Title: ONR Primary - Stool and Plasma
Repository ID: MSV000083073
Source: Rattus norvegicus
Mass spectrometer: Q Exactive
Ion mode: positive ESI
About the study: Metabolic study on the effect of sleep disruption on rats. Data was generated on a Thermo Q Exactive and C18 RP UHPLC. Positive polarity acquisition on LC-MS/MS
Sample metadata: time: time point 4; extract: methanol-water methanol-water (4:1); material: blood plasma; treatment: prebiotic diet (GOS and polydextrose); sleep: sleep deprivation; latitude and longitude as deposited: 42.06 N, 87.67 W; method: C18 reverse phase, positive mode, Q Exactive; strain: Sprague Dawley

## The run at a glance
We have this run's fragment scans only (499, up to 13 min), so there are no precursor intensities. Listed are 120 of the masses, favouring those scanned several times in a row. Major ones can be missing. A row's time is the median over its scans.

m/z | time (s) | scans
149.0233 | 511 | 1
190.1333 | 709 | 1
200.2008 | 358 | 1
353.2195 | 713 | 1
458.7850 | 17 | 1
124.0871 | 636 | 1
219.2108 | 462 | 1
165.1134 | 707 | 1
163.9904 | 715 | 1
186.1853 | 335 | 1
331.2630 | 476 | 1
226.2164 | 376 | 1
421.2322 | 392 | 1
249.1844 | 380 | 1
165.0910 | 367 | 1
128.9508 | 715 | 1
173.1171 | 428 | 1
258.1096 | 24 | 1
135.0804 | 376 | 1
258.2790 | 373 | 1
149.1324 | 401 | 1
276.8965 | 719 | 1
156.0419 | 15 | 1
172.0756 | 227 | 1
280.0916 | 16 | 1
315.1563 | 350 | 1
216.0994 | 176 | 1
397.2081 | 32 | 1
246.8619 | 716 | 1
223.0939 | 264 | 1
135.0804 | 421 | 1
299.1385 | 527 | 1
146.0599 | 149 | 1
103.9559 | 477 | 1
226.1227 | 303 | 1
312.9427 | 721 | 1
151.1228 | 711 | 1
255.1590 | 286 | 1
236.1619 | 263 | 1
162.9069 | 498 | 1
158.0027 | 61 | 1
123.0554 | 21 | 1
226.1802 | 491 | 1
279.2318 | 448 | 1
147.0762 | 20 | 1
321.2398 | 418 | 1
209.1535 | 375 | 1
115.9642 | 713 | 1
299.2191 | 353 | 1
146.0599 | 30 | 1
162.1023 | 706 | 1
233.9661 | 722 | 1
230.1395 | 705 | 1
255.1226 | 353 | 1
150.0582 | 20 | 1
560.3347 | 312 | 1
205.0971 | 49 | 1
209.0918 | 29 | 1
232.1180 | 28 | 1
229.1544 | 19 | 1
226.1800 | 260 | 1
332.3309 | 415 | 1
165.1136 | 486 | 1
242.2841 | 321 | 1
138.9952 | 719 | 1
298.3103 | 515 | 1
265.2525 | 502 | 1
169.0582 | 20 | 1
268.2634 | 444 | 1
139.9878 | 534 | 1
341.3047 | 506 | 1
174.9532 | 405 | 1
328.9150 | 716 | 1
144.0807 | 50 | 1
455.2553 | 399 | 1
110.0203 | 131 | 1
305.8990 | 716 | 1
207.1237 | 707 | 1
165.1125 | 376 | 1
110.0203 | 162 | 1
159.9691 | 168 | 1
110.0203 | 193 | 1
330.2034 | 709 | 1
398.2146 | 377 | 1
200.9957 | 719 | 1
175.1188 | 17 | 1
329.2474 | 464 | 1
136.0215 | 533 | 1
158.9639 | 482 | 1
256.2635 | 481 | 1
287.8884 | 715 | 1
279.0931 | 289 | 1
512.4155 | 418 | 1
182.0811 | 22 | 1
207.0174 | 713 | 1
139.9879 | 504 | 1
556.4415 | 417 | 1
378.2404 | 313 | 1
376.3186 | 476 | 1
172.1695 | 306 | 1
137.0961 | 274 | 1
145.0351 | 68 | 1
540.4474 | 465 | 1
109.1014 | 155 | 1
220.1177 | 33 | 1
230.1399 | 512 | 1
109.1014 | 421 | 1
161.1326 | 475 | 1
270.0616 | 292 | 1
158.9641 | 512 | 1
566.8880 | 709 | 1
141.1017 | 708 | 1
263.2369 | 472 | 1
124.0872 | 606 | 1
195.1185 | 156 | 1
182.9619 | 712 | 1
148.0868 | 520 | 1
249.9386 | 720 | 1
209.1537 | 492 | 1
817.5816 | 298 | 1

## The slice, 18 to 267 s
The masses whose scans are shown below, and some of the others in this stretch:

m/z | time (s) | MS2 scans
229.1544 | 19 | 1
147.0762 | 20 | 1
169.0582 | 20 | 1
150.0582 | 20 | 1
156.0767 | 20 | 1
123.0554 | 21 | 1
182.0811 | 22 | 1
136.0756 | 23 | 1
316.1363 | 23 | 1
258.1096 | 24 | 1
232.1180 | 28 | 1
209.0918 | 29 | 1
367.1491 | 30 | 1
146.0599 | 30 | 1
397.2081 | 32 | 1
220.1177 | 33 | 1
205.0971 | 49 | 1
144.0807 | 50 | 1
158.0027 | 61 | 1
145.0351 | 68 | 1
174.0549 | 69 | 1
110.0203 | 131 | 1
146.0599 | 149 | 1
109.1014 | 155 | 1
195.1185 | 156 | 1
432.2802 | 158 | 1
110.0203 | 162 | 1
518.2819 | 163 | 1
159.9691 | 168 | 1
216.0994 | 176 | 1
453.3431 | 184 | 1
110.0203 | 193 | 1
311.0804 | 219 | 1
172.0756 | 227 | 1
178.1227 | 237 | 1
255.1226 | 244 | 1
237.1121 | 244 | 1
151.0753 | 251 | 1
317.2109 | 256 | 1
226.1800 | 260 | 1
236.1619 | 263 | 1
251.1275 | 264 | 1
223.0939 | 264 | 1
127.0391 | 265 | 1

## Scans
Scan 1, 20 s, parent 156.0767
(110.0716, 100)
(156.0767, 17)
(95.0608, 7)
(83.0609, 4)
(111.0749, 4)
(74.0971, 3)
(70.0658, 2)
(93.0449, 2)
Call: The ion is C6H10N3O2+. (p = 1.00).
Peak formulas, by exact mass: m/z 95.0608 C5H7N2+ loss of CH3NO2; m/z 110.0716 C5H8N3+ loss of CH2O2; m/z 156.0767 C6H10N3O2+ precursor

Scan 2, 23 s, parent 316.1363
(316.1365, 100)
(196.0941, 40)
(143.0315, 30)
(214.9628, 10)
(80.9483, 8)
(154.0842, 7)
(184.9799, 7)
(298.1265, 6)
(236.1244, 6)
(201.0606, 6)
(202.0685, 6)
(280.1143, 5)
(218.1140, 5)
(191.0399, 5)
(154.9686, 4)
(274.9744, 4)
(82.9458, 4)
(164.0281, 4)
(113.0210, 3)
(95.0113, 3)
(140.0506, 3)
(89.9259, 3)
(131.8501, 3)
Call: Ion formula probably C12H23NNaO7+. This spectrum alone may not be enough to confirm it. (p = 0.79).
Peak formulas, by exact mass: m/z 95.0113 C3H4NaO2+; m/z 113.0210 C3H6NaO3+; m/z 140.0506 C10H6N+; m/z 143.0315 C4H8NaO4+; m/z 154.0842 C6H13NNaO2+; m/z 196.0941 C8H15NNaO3+; m/z 202.0685 C6H13NNaO5+; m/z 298.1265 C12H21NNaO6+ loss of H2O; m/z 316.1365 C12H23NNaO7+ precursor
Candidates for C12H23NO7 [M+Na]+, with the chance of each: CC(C)CC(NC(C=O)C(O)C(O)C(O)CO)C(=O)O (0.19); CCC(C)C(NC(C=O)C(O)C(O)C(O)CO)C(=O)O (in silico) (0.04); something else (0.77)

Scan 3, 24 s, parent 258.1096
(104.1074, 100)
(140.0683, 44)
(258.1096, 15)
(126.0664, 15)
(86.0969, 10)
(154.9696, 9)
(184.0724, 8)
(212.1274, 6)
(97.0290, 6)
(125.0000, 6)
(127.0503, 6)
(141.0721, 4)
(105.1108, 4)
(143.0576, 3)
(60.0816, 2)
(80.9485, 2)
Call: The ion is C8H21NO6P+. (p = 1.00).
Peak formulas, by exact mass: m/z 86.0969 C5H12N+; m/z 97.0290 C5H5O2+; m/z 104.1074 C5H14NO+; m/z 125.0000 C2H6O4P+; m/z 258.1096 C8H21NO6P+ precursor

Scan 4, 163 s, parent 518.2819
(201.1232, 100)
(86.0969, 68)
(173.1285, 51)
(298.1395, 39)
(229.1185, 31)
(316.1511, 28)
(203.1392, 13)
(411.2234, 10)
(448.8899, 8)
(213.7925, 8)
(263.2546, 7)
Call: C22H40N5O9+; most likely C22H39N5O9 as [M+H]+. No structure assigned. (p = 0.99).
Peak formulas, by exact mass: m/z 86.0969 C5H12N+; m/z 173.1285 C8H17N2O2+; m/z 201.1232 C9H17N2O3+; m/z 203.1392 C9H19N2O3+; m/z 229.1185 C10H17N2O4+; m/z 298.1395 C13H20N3O5+; m/z 316.1511 C13H22N3O6+

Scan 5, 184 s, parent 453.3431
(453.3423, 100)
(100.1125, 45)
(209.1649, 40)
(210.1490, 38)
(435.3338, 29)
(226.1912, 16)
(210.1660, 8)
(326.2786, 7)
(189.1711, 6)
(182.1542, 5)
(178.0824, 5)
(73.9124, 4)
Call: The ion is C24H45N4O4+. (p = 1.00).
Peak formulas, by exact mass: m/z 100.1125 C6H14N+; m/z 178.0824 C5H12N3O4+; m/z 182.1542 C11H20NO+; m/z 189.1711 C8H21N4O+; m/z 209.1649 C12H21N2O+; m/z 210.1490 C12H20NO2+; m/z 226.1912 C12H24N3O+; m/z 435.3338 C24H43N4O3+ loss of H2O; m/z 453.3423 C24H45N4O4+ precursor

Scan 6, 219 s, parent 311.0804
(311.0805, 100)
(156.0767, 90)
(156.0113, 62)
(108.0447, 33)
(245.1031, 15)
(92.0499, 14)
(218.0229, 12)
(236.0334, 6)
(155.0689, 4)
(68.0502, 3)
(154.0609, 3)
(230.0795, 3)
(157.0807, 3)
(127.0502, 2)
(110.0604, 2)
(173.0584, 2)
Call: Putatively Sulfadimethoxine (C12H14N4O4S, [M+H]+): COc1cc(NS(=O)(=O)c2ccc(N)cc2)nc(OC)n1 The isomer Sulfadoxine (COc1ncnc(NS(=O)(=O)c2ccc(N)cc2)c1OC) fits about as well.
Peak formulas, by exact mass: m/z 92.0499 C6H6N+; m/z 108.0447 C6H6NO+; m/z 110.0604 C6H8NO+; m/z 127.0502 C5H7N2O2+; m/z 154.0609 C6H8N3O2+; m/z 156.0113 C6H6NO2S+; m/z 156.0767 C6H10N3O2+; m/z 218.0229 C6H8N3O4S+ loss of C6H7N; m/z 245.1031 C12H13N4O2+ loss of H2O2S; m/z 311.0805 C12H15N4O4S+ precursor

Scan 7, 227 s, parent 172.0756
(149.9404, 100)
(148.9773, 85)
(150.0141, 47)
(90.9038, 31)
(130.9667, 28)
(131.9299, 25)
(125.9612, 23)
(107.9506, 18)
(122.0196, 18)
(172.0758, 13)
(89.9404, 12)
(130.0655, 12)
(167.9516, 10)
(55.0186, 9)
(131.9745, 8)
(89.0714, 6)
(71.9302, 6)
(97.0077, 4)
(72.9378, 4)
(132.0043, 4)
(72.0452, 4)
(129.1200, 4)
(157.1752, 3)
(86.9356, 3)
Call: Ion formula probably C11H10NO+. Some main peaks are unassigned, so the spectrum may be mixed.

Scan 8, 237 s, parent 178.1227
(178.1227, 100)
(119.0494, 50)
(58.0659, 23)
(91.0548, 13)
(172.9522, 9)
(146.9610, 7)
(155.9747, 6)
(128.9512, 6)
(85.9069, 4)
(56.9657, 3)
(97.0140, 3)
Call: The ion is C11H16NO+. (p = 1.00).
Peak formulas, by exact mass: m/z 58.0659 C3H8N+; m/z 91.0548 C7H7+ loss of C4H9NO; m/z 119.0494 C8H7O+ loss of C3H9N; m/z 178.1227 C11H16NO+ precursor
Candidates for C11H16NO [M]+, with the chance of each: (2-formylphenyl)methyl-trimethylazanium, C[N+](C)(C)Cc1ccccc1C=O (0.24); trimethyl(phenacyl)azanium, C[N+](C)(C)CC(=O)c1ccccc1 (0.14); (3-formylphenyl)methyl-trimethylazanium, C[N+](C)(C)Cc1cccc(C=O)c1 (0.11); (4-formylphenyl)methyl-trimethylazanium, C[N+](C)(C)Cc1ccc(C=O)cc1 (0.05); something else (0.46)

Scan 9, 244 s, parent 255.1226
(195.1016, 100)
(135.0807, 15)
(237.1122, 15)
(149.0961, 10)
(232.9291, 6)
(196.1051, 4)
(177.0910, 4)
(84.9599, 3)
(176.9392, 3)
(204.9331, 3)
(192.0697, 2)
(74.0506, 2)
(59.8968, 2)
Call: C13H19O5+; most likely C13H18O5 as [M+H]+. No structure assigned. (p = 0.97).
Peak formulas, by exact mass: m/z 135.0807 C9H11O+; m/z 149.0961 C10H13O+; m/z 195.1016 C11H15O3+ loss of C2H4O2; m/z 237.1122 C13H17O4+ loss of H2O
Candidates for C13H18O5 [M+H]+, with the chance of each: 3,4-dimethyl-5-carboxyethyl-2-furanbutanoic acid, Cc1c(CCCC(=O)O)oc(CCC(=O)O)c1C (0.49); 4-methyl-5-carboxyethyl-2-furanpentanoic acid, Cc1cc(CCCCC(=O)O)oc1CCC(=O)O (0.11); something else (0.40)

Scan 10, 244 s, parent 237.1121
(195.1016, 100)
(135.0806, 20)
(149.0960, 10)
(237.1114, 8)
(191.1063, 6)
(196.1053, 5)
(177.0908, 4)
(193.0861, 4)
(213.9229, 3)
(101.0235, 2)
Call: Comes out with scan 9, and together they fit one molecule, C13H18O5, as [M+H]+ there and [M+H-H2O]+ here. That would make the ion C13H17O4+.
Peak formulas, by exact mass: m/z 135.0806 C9H11O+; m/z 149.0960 C10H13O+ loss of C3H4O3; m/z 177.0908 C11H13O2+ loss of C2H4O2; m/z 191.1063 C12H15O2+ loss of CH2O2; m/z 195.1016 C11H15O3+ loss of C2H2O; m/z 237.1114 C13H17O4+ precursor

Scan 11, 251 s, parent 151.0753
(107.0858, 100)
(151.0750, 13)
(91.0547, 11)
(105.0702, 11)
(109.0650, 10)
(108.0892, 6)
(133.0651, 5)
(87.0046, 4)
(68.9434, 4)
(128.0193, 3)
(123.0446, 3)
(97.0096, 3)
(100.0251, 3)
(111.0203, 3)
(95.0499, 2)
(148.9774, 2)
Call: C9H11O2+; most likely C9H10O2 as [M+H]+. No structure assigned. (p = 0.96).
Peak formulas, by exact mass: m/z 91.0547 C7H7+ loss of C2H4O2; m/z 105.0702 C8H9+ loss of CH2O2; m/z 107.0858 C8H11+ loss of CO2; m/z 109.0650 C7H9O+ loss of C2H2O; m/z 133.0651 C9H9O+ loss of H2O; m/z 151.0750 C9H11O2+ precursor
Candidates for C9H10O2 [M+H]+, with the chance of each: 3,4-Dimethylbenzoic acid, Cc1ccc(C(=O)O)cc1C (0.22); Hydrocinnamic acid, O=C(O)CCc1ccccc1 (0.09); 3,5-dimethylbenzoic acid, Cc1cc(C)cc(C(=O)O)c1 (0.08); 2,3-dimethylbenzoic acid, Cc1cccc(C(=O)O)c1C (0.07); 2,4-dimethylbenzoic acid, Cc1ccc(C(=O)O)c(C)c1 (0.05); something else (0.49)

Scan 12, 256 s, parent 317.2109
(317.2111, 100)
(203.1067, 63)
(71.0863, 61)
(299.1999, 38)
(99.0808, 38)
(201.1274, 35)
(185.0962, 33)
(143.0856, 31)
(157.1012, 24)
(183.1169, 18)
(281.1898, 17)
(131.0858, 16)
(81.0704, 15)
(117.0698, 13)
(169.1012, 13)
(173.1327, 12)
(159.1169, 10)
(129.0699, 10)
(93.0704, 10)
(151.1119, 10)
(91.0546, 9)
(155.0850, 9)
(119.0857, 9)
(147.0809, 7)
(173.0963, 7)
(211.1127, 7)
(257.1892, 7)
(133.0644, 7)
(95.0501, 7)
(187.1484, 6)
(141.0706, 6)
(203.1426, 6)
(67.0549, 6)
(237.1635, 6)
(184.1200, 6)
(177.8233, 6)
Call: The ion is C20H29O3+. (p = 1.00).
Peak formulas, by exact mass: m/z 67.0549 C5H7+; m/z 71.0863 C5H11+; m/z 81.0704 C6H9+; m/z 91.0546 C7H7+; m/z 93.0704 C7H9+; m/z 95.0501 C6H7O+; m/z 99.0808 C6H11O+; m/z 117.0698 C9H9+; m/z 119.0857 C9H11+; m/z 129.0699 C10H9+; m/z 131.0858 C10H11+; m/z 133.0644 C9H9O+; m/z 141.0706 C11H9+; m/z 143.0856 C11H11+; m/z 147.0809 C10H11O+; m/z 151.1119 C10H15O+; m/z 155.0850 C12H11+; m/z 157.1012 C12H13+; m/z 159.1169 C12H15+; m/z 169.1012 C13H13+; m/z 173.0963 C12H13O+; m/z 173.1327 C13H17+; m/z 183.1169 C14H15+; m/z 185.0962 C13H13O+; m/z 187.1484 C14H19+; m/z 201.1274 C14H17O+; m/z 203.1067 C13H15O2+; m/z 203.1426 C14H19O+; m/z 237.1635 C18H21+; m/z 281.1898 C20H25O+ loss of 2 H2O; m/z 317.2111 C20H29O3+ precursor

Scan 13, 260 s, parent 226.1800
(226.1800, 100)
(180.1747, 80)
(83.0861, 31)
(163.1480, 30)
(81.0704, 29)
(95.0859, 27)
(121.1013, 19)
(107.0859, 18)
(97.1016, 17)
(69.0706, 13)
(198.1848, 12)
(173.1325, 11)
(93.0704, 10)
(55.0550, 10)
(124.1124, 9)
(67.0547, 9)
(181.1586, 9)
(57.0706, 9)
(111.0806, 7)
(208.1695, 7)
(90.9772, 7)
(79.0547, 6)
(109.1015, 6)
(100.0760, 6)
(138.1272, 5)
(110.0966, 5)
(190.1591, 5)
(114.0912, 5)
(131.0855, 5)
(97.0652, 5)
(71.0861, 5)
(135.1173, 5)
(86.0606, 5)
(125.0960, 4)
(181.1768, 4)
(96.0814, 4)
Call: The ion is C13H24NO2+. (p = 1.00).
Peak formulas, by exact mass: m/z 55.0550 C4H7+; m/z 57.0706 C4H9+; m/z 67.0547 C5H7+; m/z 69.0706 C5H9+; m/z 71.0861 C5H11+; m/z 79.0547 C6H7+; m/z 81.0704 C6H9+; m/z 83.0861 C6H11+; m/z 86.0606 C4H8NO+; m/z 93.0704 C7H9+; m/z 95.0859 C7H11+; m/z 96.0814 C6H10N+; m/z 97.0652 C6H9O+; m/z 97.1016 C7H13+; m/z 100.0760 C5H10NO+; m/z 107.0859 C8H11+; m/z 109.1015 C8H13+; m/z 110.0966 C7H12N+; m/z 111.0806 C7H11O+; m/z 114.0912 C6H12NO+; m/z 121.1013 C9H13+; m/z 124.1124 C8H14N+; m/z 125.0960 C8H13O+; m/z 131.0855 C10H11+; m/z 135.1173 C10H15+ loss of C3H9NO2; m/z 138.1272 C9H16N+ loss of C4H8O2; m/z 163.1480 C12H19+ loss of CH5NO2; m/z 173.1325 C13H17+ loss of 2 H2O + NH3; m/z 180.1747 C12H22N+ loss of CH2O2; m/z 181.1586 C12H21O+ loss of CH3NO; m/z 190.1591 C13H20N+ loss of 2 H2O; m/z 198.1848 C12H24NO+ loss of CO; m/z 208.1695 C13H22NO+ loss of H2O; m/z 226.1800 C13H24NO2+ precursor
Candidates, with the chance of each: 13-amino-13-oxotridecanoic acid, NC(=O)CCCCCCCCCCCC(=O)O as [M+H-H2O]+ (in silico) (0.09); azacyclotetradecane-2,14-dione, O=C1CCCCCCCCCCCC(=O)N1 as [M+H]+ (0.03); 12-(methylamino)-12-oxododecanoic acid, CNC(=O)CCCCCCCCCCC(=O)O as [M+H-H2O]+ (0.03); something else (0.85)

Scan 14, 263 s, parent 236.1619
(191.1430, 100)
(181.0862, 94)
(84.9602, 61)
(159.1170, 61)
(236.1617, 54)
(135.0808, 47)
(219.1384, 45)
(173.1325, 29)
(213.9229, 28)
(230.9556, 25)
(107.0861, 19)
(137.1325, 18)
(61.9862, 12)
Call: Fragments with one fitting formula: 137.1325 C10H17+.

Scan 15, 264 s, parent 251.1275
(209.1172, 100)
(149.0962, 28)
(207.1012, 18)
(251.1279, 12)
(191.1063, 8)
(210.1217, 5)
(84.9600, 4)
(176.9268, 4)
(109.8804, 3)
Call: C14H19O4+; most likely C14H18O4 as [M+H]+. No structure assigned. (p = 0.93).
Peak formulas, by exact mass: m/z 149.0962 C10H13O+; m/z 191.1063 C12H15O2+ loss of C2H4O2; m/z 207.1012 C12H15O3+ loss of C2H4O; m/z 209.1172 C12H17O3+ loss of C2H2O; m/z 251.1279 C14H19O4+ precursor
Candidates for C14H18O4 [M+H]+, with the chance of each: (4-acetyloxy-2,3,5,6-tetramethylphenyl) acetate, CC(=O)Oc1c(C)c(C)c(OC(C)=O)c(C)c1C (0.36); CC(=O)Oc1c(C)c(C)c2c(c1C)CCC(O)O2 (0.07); [4-hydroxy-2,3,5-trimethyl-6-(2-oxopropyl)phenyl] acetate, CC(=O)Cc1c(C)c(O)c(C)c(C)c1OC(C)=O (0.05); [4-(acetyloxymethyl)-2,5-dimethylphenyl]methyl acetate, CC(=O)OCc1cc(C)c(COC(C)=O)cc1C (0.04); something else (0.48)

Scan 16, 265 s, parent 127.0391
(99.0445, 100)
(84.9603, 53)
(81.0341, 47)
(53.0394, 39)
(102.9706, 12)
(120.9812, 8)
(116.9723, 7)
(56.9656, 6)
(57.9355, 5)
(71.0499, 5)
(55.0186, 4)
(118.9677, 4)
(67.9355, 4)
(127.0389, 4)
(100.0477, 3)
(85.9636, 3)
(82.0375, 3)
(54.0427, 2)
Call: The ion is C6H7O3+. (p = 1.00).
Peak formulas, by exact mass: m/z 53.0394 C4H5+ loss of C2H2O3; m/z 55.0186 C3H3O+ loss of C3H4O2; m/z 71.0499 C4H7O+ loss of C2O2; m/z 81.0341 C5H5O+ loss of CH2O2; m/z 99.0445 C5H7O2+ loss of CO; m/z 127.0389 C6H7O3+ precursor

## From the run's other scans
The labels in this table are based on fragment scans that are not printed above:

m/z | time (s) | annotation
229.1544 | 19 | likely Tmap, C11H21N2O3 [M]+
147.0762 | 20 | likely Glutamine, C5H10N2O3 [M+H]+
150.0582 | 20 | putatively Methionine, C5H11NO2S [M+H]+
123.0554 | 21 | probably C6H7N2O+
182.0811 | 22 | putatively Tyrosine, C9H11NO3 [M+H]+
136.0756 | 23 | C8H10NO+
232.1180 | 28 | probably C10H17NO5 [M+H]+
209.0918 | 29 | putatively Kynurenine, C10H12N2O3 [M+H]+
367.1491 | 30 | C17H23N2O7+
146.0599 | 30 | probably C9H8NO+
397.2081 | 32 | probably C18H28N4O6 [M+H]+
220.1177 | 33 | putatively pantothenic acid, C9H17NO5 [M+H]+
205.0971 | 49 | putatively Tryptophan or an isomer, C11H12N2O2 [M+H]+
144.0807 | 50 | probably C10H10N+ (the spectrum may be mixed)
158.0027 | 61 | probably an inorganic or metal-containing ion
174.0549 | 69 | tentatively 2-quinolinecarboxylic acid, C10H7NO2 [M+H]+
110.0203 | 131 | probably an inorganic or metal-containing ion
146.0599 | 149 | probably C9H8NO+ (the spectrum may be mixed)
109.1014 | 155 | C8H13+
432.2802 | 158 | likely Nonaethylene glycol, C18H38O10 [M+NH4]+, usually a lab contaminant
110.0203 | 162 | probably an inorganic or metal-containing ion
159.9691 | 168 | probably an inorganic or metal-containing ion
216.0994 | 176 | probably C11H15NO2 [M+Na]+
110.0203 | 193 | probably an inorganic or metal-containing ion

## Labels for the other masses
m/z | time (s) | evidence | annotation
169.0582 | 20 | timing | probably [M+Na]+ of the molecule that gives 147.0762 (likely Glutamine)
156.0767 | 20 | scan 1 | C6H10N3O2+
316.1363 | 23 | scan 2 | tentatively C12H23NNaO7+
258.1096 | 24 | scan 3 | C8H21NO6P+
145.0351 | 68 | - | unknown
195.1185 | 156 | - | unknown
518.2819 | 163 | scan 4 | probably C22H39N5O9 [M+H]+
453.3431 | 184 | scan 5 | C24H45N4O4+
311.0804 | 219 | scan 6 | putatively Sulfadimethoxine or an isomer, C12H14N4O4S [M+H]+, often an added standard
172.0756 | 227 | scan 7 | tentatively C11H10NO+ (the spectrum may be mixed)
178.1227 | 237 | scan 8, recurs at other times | C11H16NO+ (perhaps background, or a peak's tail)
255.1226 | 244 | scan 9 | probably C13H18O5 [M+H]+
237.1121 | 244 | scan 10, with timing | probably [M+H-H2O]+ of the molecule that gives 255.1226 (C13H18O5)
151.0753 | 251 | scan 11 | probably C9H10O2 [M+H]+
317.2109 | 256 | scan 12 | C20H29O3+
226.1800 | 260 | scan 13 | C13H24NO2+
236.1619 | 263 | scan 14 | unknown
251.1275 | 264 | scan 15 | probably C14H18O4 [M+H]+
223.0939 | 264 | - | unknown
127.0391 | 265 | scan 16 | C6H7O3+

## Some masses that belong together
- At 20 s, 2 masses probably come from one molecule, likely Glutamine (C5H10N2O3): 147.0762 [M+H]+ and 169.0582 [M+Na]+.
- At 244 s, 2 masses probably come from one molecule, C13H18O5: 255.1226 [M+H]+ and 237.1121 [M+H-H2O]+.